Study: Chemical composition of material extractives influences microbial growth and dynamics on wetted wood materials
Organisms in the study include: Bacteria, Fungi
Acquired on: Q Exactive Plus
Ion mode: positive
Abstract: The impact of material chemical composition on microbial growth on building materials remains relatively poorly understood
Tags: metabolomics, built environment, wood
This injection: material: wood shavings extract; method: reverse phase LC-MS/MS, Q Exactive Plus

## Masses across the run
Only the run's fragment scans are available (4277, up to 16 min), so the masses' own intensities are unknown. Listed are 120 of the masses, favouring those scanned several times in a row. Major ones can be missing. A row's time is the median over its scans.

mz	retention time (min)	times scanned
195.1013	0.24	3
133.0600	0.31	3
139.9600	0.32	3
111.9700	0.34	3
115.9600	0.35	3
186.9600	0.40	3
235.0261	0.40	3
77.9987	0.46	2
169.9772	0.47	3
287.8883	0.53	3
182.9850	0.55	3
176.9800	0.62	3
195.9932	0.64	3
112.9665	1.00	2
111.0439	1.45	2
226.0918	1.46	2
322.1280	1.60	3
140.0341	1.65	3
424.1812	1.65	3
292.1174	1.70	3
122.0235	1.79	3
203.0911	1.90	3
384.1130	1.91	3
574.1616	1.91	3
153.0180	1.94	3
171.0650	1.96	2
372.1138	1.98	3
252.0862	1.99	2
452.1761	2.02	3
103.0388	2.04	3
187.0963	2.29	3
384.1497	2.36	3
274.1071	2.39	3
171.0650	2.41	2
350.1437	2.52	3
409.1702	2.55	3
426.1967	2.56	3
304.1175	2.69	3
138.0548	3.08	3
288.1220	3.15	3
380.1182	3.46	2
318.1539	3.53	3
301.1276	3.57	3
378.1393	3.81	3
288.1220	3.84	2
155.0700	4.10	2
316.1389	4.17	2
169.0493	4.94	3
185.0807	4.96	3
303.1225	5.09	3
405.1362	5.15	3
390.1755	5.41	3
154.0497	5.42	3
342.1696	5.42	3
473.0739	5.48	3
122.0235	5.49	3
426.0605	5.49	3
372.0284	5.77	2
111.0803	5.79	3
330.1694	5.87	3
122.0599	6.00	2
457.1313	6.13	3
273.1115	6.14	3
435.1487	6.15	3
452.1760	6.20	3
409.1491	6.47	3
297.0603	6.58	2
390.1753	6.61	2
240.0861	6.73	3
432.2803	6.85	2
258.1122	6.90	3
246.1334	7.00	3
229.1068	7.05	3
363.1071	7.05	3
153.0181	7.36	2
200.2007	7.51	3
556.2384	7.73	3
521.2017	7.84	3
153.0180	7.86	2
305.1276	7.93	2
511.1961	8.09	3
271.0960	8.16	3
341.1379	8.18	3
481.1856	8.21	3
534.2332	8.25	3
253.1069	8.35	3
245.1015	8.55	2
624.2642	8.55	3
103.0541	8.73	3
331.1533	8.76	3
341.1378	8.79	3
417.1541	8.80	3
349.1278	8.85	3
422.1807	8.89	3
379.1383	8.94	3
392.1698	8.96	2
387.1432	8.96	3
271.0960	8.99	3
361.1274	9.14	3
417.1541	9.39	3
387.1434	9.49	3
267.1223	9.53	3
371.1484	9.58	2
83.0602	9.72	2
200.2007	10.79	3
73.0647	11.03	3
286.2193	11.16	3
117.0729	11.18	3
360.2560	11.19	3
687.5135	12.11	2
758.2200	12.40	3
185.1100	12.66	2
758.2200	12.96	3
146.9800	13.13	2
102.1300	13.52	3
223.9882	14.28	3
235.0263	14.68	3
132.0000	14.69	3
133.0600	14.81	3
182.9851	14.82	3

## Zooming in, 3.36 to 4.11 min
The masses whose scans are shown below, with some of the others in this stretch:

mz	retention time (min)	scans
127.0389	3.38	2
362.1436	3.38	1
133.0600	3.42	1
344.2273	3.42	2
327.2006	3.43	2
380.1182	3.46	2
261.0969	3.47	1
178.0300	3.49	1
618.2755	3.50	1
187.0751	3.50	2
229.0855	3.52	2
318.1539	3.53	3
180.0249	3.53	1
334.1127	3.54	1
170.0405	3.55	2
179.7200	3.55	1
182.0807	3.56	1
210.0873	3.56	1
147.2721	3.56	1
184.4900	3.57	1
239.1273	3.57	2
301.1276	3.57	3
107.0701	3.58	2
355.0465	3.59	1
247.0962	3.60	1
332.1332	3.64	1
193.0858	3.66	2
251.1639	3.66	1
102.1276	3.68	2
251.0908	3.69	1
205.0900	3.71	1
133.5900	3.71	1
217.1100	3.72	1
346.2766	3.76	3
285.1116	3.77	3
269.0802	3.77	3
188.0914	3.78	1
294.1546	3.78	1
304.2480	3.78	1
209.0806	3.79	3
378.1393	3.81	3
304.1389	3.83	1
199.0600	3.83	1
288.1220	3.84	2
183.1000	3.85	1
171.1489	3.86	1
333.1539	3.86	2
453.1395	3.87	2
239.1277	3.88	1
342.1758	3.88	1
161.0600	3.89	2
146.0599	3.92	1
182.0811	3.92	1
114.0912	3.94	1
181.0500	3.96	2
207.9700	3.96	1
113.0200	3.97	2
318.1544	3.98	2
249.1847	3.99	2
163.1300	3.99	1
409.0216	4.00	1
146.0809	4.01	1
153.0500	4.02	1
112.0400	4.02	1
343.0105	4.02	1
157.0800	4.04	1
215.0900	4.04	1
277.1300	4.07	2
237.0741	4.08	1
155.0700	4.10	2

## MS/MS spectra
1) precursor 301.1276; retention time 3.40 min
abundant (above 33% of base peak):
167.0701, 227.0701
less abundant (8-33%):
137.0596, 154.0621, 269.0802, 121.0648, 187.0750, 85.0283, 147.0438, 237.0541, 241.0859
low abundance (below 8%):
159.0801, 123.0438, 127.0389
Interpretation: Likely formula C14H20O7 ([M+H]+, ion C14H21O7+). Estimated probability 0.91.
Peaks:
- 85.0283 = C4H5O2+
- 121.0648 = C8H9O+ (C6H12O6 lost)
- 123.0438 = C7H7O2+ (C7H14O5 lost)
- 127.0389 = C6H7O3+ (C8H14O4 lost)
- 137.0596 = C8H9O2+ (C6H12O5 lost)
- 147.0438 = C9H7O2+
- 154.0621 = C8H10O3+•
- 159.0801 = C11H11O+
- 167.0701 = C9H11O3+ (C5H10O4 lost)
- 187.0750 = C12H11O2+

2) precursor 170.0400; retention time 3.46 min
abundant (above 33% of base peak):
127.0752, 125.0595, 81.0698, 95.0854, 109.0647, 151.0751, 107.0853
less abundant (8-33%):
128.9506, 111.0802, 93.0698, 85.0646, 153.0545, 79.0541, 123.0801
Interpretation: Fragments with one fitting formula: 125.0595 C7H9O2+, 109.0647 C7H9O+, 93.0698 C7H9+, 79.0541 C6H7+.

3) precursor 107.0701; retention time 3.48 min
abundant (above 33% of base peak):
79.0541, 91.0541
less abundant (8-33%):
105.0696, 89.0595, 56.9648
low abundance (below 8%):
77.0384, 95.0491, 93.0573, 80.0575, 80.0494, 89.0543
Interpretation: The ion is C4H11O3+. This scan alone may not settle the call. Much of the strong signal is not assigned to this ion.

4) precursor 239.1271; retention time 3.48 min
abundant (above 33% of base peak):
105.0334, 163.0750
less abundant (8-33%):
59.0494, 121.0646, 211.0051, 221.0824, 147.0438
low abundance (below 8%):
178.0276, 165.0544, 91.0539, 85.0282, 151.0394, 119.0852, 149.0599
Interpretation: Likely formula C13H18O4 ([M+H]+, ion C13H19O4+). Estimated probability 0.93.
Structure candidates for C13H18O4 [M+H]+, most likely first:
- 2-[2-(2-methoxyethoxy)ethoxy]-1-phenylethanone, COCCOCCOCC(=O)c1ccccc1 0.14
- 1-(2-hydroxypropoxy)propan-2-yl benzoate, CC(O)COCC(C)OC(=O)c1ccccc1 0.09
- none of these 0.77
Peaks:
- 59.0494 = C3H7O+ (C10H12O3 lost)
- 85.0282 = C4H5O2+ (C9H14O2 lost)
- 91.0539 = C7H7+ (C6H12O4 lost)
- 105.0334 = C7H5O+ (C6H14O3 lost)
- 119.0852 = C9H11+ (C4H8O4 lost)
- 121.0646 = C8H9O+ (C5H10O3 lost)
- 149.0599 = C9H9O2+ (C4H10O2 lost)
- 151.0394 = C8H7O3+ (C5H12O lost)
- 163.0750 = C10H11O2+ (C3H8O2 lost)
- 165.0544 = C9H9O3+ (C4H10O lost)

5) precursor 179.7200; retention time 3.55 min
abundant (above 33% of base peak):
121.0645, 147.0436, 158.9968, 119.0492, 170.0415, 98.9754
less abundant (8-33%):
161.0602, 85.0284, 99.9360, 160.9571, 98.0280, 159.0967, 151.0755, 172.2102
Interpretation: No annotation.

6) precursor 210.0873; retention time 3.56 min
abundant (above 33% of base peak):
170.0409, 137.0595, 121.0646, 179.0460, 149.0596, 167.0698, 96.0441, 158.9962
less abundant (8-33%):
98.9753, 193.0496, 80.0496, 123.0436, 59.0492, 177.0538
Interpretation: Losses from the precursor: CH5N to 179.0460. Fragments with one fitting formula: 123.0436 C7H7O2+, 121.0646 C8H9O+, 96.0441 C5H6NO+, 80.0496 C5H6N+, 59.0492 C3H7O+.

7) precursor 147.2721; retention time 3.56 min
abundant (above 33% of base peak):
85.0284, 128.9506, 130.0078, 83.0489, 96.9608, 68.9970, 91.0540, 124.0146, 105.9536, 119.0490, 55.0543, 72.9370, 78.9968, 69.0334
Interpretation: Unknown.

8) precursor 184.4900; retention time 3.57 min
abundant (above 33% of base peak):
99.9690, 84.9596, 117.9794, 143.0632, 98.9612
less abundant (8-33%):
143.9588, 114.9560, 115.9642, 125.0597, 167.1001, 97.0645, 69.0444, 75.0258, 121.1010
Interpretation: No confident match or formula.

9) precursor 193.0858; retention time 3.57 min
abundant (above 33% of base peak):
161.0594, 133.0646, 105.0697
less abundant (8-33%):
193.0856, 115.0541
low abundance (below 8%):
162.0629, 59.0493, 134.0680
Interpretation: The ion is C11H13O3+. Estimated probability 1.00. Likely class: Phenols.
Peaks:
- 59.0493 = C3H7O+ (C8H6O2 lost)
- 105.0697 = C8H9+ (C3H4O3 lost)
- 115.0541 = C9H7+ (C2H6O3 lost)
- 133.0646 = C9H9O+ (C2H4O2 lost)
- 161.0594 = C10H9O2+ (CH4O lost)
- 193.0856 = C11H13O3+ (precursor)

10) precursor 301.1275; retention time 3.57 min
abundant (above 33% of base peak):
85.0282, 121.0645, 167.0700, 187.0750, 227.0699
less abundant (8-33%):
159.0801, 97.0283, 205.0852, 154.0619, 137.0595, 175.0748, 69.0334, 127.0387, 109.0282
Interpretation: [M+H]+ of C14H20O7; probably Salidroside, OCC1OC(OCCc2ccc(O)cc2)C(O)C(O)C1O or a near isomer. Estimated probability 0.70.
Structure candidates for C14H20O7 [M+H]+, most likely first:
- Salidroside, OCC1OC(OCCc2ccc(O)cc2)C(O)C(O)C1O 0.12
- none of these 0.88
Peaks:
- 69.0334 = C4H5O+
- 85.0282 = C4H5O2+
- 97.0283 = C5H5O2+
- 109.0282 = C6H5O2+ (C8H16O5 lost)
- 121.0645 = C8H9O+ (C6H12O6 lost)
- 127.0387 = C6H7O3+ (C8H14O4 lost)
- 137.0595 = C8H9O2+ (C6H12O5 lost)
- 154.0619 = C8H10O3+•
- 159.0801 = C11H11O+
- 167.0700 = C9H11O3+ (C5H10O4 lost)
- 175.0748 = C11H11O2+
- 187.0750 = C12H11O2+
- 205.0852 = C12H13O3+

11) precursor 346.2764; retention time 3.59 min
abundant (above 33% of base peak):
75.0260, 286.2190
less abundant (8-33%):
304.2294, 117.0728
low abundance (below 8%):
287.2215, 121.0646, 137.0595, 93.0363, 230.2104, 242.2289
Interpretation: Losses from the precursor: C3H6 to 304.2294. Fragments with one fitting formula: 121.0646 C8H9O+.

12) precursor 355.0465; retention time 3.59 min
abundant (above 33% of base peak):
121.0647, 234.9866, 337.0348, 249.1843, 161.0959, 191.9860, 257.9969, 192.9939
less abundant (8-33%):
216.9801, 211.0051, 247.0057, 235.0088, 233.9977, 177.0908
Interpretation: Losses from the precursor: H2O to 337.0348, C6H10O5 to 192.9939. Fragments with one fitting formula: 121.0647 C8H9O+.

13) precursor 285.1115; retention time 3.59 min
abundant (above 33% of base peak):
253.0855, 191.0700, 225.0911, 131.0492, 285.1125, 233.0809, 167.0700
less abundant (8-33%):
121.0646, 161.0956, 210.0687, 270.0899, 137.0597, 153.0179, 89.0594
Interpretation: The ion is C17H17O4+. Estimated probability 1.00.
Peaks:
- 121.0646 = C8H9O+ (C9H8O3 lost)
- 131.0492 = C9H7O+ (C8H10O3 lost)
- 137.0597 = C8H9O2+ (C9H8O2 lost)
- 153.0179 = C7H5O4+ (C10H12 lost)
- 161.0956 = C11H13O+ (C6H4O3 lost)
- 167.0700 = C9H11O3+ (C8H6O lost)
- 191.0700 = C11H11O3+ (C6H6O lost)
- 225.0911 = C15H13O2+ (C2H4O2 lost)
- 233.0809 = C13H13O4+ (C4H4 lost)
- 253.0855 = C16H13O3+ (CH4O lost)
- 285.1125 = C17H17O4+ (precursor)

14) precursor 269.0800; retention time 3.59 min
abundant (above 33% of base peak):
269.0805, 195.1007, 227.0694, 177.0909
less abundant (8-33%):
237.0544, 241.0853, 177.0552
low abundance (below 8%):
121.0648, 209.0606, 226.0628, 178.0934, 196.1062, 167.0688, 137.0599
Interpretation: The ion is C16H13O4+. Estimated probability 1.00.
Peaks:
- 121.0648 = C8H9O+ (C8H4O3 lost)
- 137.0599 = C8H9O2+ (C8H4O2 lost)
- 177.0552 = C10H9O3+ (C6H4O lost)
- 226.0628 = C14H10O3+•
- 227.0694 = C14H11O3+ (C2H2O lost)
- 237.0544 = C15H9O3+ (CH4O lost)
- 241.0853 = C15H13O3+ (CO lost)
- 269.0805 = C16H13O4+ (precursor)

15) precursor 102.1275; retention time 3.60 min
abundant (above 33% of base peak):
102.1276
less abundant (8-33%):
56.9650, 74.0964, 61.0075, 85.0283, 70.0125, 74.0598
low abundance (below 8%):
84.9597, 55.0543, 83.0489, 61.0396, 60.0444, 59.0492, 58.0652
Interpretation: The ion is C6H16N+.

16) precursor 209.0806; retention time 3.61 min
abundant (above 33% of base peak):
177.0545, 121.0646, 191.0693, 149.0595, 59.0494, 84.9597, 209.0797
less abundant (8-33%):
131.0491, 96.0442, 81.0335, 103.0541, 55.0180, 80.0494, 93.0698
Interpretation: The ion is C11H13O4+. Estimated probability 1.00. Likely class: Phenols.
Peaks:
- 55.0180 = C3H3O+ (C8H10O3 lost)
- 59.0494 = C3H7O+ (C8H6O3 lost)
- 81.0335 = C5H5O+ (C6H8O3 lost)
- 93.0698 = C7H9+ (C4H4O4 lost)
- 103.0541 = C8H7+ (C3H6O4 lost)
- 121.0646 = C8H9O+ (C3H4O3 lost)
- 131.0491 = C9H7O+ (C2H6O3 lost)
- 149.0595 = C9H9O2+ (C2H4O2 lost)
- 177.0545 = C10H9O3+ (CH4O lost)
- 191.0693 = C11H11O3+ (H2O lost)
- 209.0797 = C11H13O4+ (precursor)

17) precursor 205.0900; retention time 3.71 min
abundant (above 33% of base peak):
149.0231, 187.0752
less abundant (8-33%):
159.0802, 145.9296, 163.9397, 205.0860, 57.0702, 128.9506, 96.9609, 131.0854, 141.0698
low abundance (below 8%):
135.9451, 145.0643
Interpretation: Tentative composition C9H17O3S+. This spectrum alone may not be enough to confirm it. Much of the strong signal is not assigned to this ion.

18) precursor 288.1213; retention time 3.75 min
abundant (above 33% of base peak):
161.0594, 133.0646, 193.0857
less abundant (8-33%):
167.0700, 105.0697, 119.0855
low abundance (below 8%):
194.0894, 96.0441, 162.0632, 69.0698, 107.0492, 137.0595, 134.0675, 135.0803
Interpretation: Tentative composition C16H18NO4+. Estimated probability 0.51.
Peaks:
- 69.0698 = C5H9+
- 96.0441 = C5H6NO+ (C11H12O3 lost)
- 105.0697 = C8H9+ (C8H9NO4 lost)
- 107.0492 = C7H7O+ (C9H11NO3 lost)
- 119.0855 = C9H11+ (C7H7NO4 lost)
- 133.0646 = C9H9O+ (C7H9NO3 lost)
- 135.0803 = C9H11O+ (C7H7NO3 lost)
- 137.0595 = C8H9O2+ (C8H9NO2 lost)
- 161.0594 = C10H9O2+ (C6H9NO2 lost)
- 167.0700 = C9H11O3+ (C7H7NO lost)
- 193.0857 = C11H13O3+ (C5H5NO lost)

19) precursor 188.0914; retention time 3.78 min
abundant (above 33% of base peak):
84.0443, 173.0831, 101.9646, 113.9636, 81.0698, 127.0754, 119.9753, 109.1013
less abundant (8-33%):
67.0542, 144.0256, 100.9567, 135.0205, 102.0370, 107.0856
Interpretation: Tentative composition C8H14NO4+.

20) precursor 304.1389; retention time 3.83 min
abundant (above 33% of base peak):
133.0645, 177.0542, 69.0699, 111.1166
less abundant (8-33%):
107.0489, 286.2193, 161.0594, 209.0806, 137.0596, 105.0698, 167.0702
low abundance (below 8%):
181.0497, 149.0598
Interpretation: Tentative composition C13H22NO7+. Estimated probability 0.89.
Structure candidates for C13H18O7 [M+NH4]+, most likely first:
- COC(=O)C1COC(=O)C2C1C(O)CC2(C)OC(C)=O 0.18
- COC(=O)C1=COC(O)C2C1C(O)CC2(C)OC(C)=O 0.05
- none of these 0.77
Peaks:
- 69.0699 = C5H9+
- 105.0698 = C8H9+ (C5H13NO7 lost)
- 107.0489 = C7H7O+ (C6H15NO6 lost)
- 111.1166 = C8H15+ (C5H7NO7 lost)
- 133.0645 = C9H9O+
- 137.0596 = C8H9O2+ (C5H13NO5 lost)
- 149.0598 = C9H9O2+
- 161.0594 = C10H9O2+
- 167.0702 = C9H11O3+ (C4H11NO4 lost)
- 177.0542 = C10H9O3+
- 209.0806 = C11H13O4+

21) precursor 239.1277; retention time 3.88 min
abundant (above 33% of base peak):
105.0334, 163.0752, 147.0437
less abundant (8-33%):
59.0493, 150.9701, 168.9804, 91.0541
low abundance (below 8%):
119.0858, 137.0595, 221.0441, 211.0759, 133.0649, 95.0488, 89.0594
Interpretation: Likely formula C13H18O4 ([M+H]+, ion C13H19O4+). Estimated probability 0.94.
Structure candidates for C13H18O4 [M+H]+, most likely first:
- 2-[2-(2-methoxyethoxy)ethoxy]-1-phenylethanone, COCCOCCOCC(=O)c1ccccc1 0.14
- 1-(2-hydroxypropoxy)propan-2-yl benzoate, CC(O)COCC(C)OC(=O)c1ccccc1 0.09
- none of these 0.77
Peaks:
- 59.0493 = C3H7O+ (C10H12O3 lost)
- 89.0594 = C4H9O2+ (C9H10O2 lost)
- 91.0541 = C7H7+ (C6H12O4 lost)
- 95.0488 = C6H7O+ (C7H12O3 lost)
- 105.0334 = C7H5O+ (C6H14O3 lost)
- 119.0858 = C9H11+ (C4H8O4 lost)
- 133.0649 = C9H9O+ (C4H10O3 lost)
- 137.0595 = C8H9O2+ (C5H10O2 lost)
- 163.0752 = C10H11O2+ (C3H8O2 lost)

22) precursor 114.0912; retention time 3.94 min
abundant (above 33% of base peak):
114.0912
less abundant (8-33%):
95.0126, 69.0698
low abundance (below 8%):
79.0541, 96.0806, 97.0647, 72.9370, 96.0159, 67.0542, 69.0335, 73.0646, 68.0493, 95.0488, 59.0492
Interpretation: Likely formula C6H11NO ([M+H]+, ion C6H12NO+). Estimated probability 0.91.
Structure candidates, most likely first:
- Caprolactam, OC1=NCCCCC1 as [M+H]+ 0.24
- Aminocaproic acid, NCCCCCC(=O)O as [M+H-H2O]+ 0.13
- Cyclohexanone oxime, ON=C1CCCCC1 as [M+H]+ 0.05
- none of these 0.58
Peaks:
- 59.0492 = C3H7O+ (C3H5N lost)
- 67.0542 = C5H7+ (CH5NO lost)
- 68.0493 = C4H6N+ (C2H6O lost)
- 69.0335 = C4H5O+ (C2H7N lost)
- 69.0698 = C5H9+ (CH3NO lost)
- 73.0646 = C4H9O+ (C2H3N lost)
- 79.0541 = C6H7+ (H2O + NH3 lost)
- 96.0806 = C6H10N+ (H2O lost)
- 97.0647 = C6H9O+ (NH3 lost)
- 114.0912 = C6H12NO+ (precursor)

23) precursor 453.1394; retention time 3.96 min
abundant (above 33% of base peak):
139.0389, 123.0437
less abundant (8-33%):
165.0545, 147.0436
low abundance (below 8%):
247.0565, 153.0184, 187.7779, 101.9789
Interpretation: Tentatively Catechin 7-O-glucopyranoside, OCC1OC(Oc2cc(O)c3c(c2)OC(c2ccc(O)c(O)c2)C(O)C3)C(O)C(O)C1O or a related isomer (C21H24O11, [M+H]+). Estimated probability 0.52. Likely class: Flavonoids.
Structure candidates for C21H24O11 [M+H]+, most likely first:
- Catechin 7-O-glucopyranoside, OCC1OC(Oc2cc(O)c3c(c2)OC(c2ccc(O)c(O)c2)C(O)C3)C(O)C(O)C1O 0.30
- Catechin-5-O-glucoside, OCC1OC(Oc2cc(O)cc3c2CC(O)C(c2ccc(O)c(O)c2)O3)C(O)C(O)C1O 0.17
- Catechin 4'-O-glucopyranoside, OCC1OC(Oc2ccc(C3Oc4cc(O)cc(O)c4CC3O)cc2O)C(O)C(O)C1O 0.07
- Catechin 3'-glucoside, OCC1OC(Oc2cc(C3Oc4cc(O)cc(O)c4CC3O)ccc2O)C(O)C(O)C1O 0.05
- none of these 0.41
Peaks:
- 123.0437 = C7H7O2+
- 139.0389 = C7H7O3+
- 147.0436 = C9H7O2+
- 153.0184 = C7H5O4+
- 165.0545 = C9H9O3+

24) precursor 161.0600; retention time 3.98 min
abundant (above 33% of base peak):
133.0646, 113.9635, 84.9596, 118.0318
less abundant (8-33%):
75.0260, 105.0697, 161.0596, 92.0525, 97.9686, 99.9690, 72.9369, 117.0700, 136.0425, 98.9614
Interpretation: Tentative composition C10H9O2+. Much of the strong signal is not assigned to this ion.

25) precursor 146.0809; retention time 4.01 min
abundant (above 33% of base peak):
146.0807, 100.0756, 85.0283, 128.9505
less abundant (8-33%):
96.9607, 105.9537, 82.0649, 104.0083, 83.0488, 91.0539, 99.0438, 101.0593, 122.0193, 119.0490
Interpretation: Likely formula C6H11NO3 ([M+H]+, ion C6H12NO3+). Estimated probability 0.92. Likely class: Carboxylic acids and derivatives.
Peaks:
- 82.0649 = C5H8N+ (CH2O2 + H2O lost)
- 83.0488 = C5H7O+ (CH5NO2 lost)
- 85.0283 = C4H5O2+ (C2H7NO lost)
- 99.0438 = C5H7O2+ (CH5NO lost)
- 100.0756 = C5H10NO+ (CH2O2 lost)
- 101.0593 = C5H9O2+ (CH3NO lost)
- 146.0807 = C6H12NO3+ (precursor)

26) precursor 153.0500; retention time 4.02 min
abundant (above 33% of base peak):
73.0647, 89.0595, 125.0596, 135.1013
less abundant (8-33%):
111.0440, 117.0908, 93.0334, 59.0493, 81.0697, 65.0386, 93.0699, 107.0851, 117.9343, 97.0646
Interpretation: Fragments with one fitting formula: 97.0646 C6H9O+, 93.0699 C7H9+, 65.0386 C5H5+.

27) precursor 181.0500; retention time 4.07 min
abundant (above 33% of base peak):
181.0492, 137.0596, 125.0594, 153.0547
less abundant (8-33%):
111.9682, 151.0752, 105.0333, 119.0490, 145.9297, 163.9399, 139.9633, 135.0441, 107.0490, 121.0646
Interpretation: Likely formula C9H8O4 ([M+H]+, ion C9H9O4+). Estimated probability 0.77.
Peaks:
- 105.0333 = C7H5O+ (C2H4O3 lost)
- 107.0490 = C7H7O+ (C2H2O3 lost)
- 119.0490 = C8H7O+ (CH2O3 lost)
- 125.0594 = C7H9O2+ (C2O2 lost)
- 135.0441 = C8H7O2+ (CH2O2 lost)
- 137.0596 = C8H9O2+ (CO2 lost)
- 153.0547 = C8H9O3+ (CO lost)
- 181.0492 = C9H9O4+ (precursor)

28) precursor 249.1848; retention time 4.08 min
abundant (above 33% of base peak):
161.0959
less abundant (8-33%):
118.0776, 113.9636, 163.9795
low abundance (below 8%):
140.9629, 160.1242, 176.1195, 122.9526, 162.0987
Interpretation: The ion is C16H25O2+. Estimated probability 0.97. Likely class: Organooxygen compounds. Possibly formed in the source.
Peaks:
- 118.0776 = C9H10+•
- 161.0959 = C11H13O+ (C5H12O lost)

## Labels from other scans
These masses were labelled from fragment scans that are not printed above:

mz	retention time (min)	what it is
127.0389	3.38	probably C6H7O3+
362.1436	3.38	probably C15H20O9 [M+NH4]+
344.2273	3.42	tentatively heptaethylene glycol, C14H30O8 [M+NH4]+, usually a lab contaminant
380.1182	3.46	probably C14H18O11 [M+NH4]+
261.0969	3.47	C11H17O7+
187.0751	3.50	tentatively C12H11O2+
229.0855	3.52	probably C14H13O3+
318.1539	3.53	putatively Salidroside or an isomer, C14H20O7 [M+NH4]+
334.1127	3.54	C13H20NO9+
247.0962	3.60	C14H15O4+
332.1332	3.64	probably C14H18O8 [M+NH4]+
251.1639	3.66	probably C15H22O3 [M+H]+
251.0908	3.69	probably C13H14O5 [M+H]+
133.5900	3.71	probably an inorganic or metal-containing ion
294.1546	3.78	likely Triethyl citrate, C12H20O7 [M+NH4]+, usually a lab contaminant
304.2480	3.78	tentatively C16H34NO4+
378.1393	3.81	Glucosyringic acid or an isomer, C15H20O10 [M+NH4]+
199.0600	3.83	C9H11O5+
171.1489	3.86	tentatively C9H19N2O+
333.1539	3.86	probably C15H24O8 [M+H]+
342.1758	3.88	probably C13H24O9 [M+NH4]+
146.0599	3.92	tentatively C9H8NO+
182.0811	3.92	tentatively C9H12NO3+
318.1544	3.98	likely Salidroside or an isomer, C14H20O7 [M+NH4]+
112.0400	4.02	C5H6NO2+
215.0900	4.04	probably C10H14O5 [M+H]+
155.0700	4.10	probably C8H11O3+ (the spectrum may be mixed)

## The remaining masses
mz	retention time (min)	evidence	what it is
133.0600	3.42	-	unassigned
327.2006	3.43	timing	probably [M+H]+ of the molecule that gives 344.2273 (tentatively heptaethylene glycol), usually a lab contaminant
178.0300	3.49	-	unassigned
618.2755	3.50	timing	probably [2M+NH4]+ of the molecule that gives 318.1539 (putatively Salidroside or an isomer)
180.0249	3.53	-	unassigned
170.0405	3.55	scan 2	unassigned
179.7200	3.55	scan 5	unassigned
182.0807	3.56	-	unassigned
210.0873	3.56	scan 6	unassigned
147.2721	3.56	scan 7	unassigned
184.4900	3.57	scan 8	unassigned
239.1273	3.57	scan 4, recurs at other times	probably C13H18O4 [M+H]+ (perhaps background, or a peak's tail)
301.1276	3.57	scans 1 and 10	likely Salidroside or an isomer, C14H20O7 [M+H]+
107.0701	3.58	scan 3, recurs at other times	probably C4H11O3+ (the spectrum may be mixed) (perhaps background, or a peak's tail)
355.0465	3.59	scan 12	unassigned
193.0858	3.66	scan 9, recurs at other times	C11H13O3+ (perhaps background, or a peak's tail)
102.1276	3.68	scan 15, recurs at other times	probably C6H16N+ (perhaps background, or a peak's tail)
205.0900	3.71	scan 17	tentatively C9H17O3S+ (the spectrum may be mixed)
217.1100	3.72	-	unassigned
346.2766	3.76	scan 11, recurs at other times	unassigned (perhaps background, or a peak's tail)
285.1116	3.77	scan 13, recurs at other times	C17H17O4+ (perhaps background, or a peak's tail)
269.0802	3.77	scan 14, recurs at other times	C16H13O4+ (perhaps background, or a peak's tail)
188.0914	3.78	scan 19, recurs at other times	tentatively C8H14NO4+ (perhaps background, or a peak's tail)
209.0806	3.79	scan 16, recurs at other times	C11H13O4+ (perhaps background, or a peak's tail)
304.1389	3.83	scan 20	tentatively C13H22NO7+
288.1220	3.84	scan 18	tentatively C16H18NO4+
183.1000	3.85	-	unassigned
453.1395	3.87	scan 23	tentatively Catechin 7-O-glucopyranoside or an isomer, C21H24O11 [M+H]+
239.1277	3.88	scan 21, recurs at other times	probably C13H18O4 [M+H]+ (perhaps background, or a peak's tail)
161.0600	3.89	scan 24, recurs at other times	tentatively C10H9O2+ (the spectrum may be mixed) (perhaps background, or a peak's tail)
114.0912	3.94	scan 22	probably C6H11NO [M+H]+
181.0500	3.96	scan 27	probably C9H8O4 [M+H]+
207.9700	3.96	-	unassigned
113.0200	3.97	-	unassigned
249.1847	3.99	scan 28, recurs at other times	C16H25O2+ (perhaps background, or a peak's tail)
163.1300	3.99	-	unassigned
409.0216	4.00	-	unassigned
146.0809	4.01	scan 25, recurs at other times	probably C6H11NO3 [M+H]+ (perhaps background, or a peak's tail)
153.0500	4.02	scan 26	unassigned
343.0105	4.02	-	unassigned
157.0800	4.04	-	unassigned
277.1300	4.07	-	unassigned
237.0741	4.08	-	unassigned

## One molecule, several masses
- At 3.42 min, 2 masses probably come from one molecule, tentatively heptaethylene glycol (C14H30O8), usually a lab contaminant: 344.2273 [M+NH4]+ and 327.2006 [M+H]+.
- At 3.53 min, 2 masses probably come from one molecule, putatively Salidroside or an isomer (C14H20O7): 318.1539 [M+NH4]+ and 618.2755 [2M+NH4]+.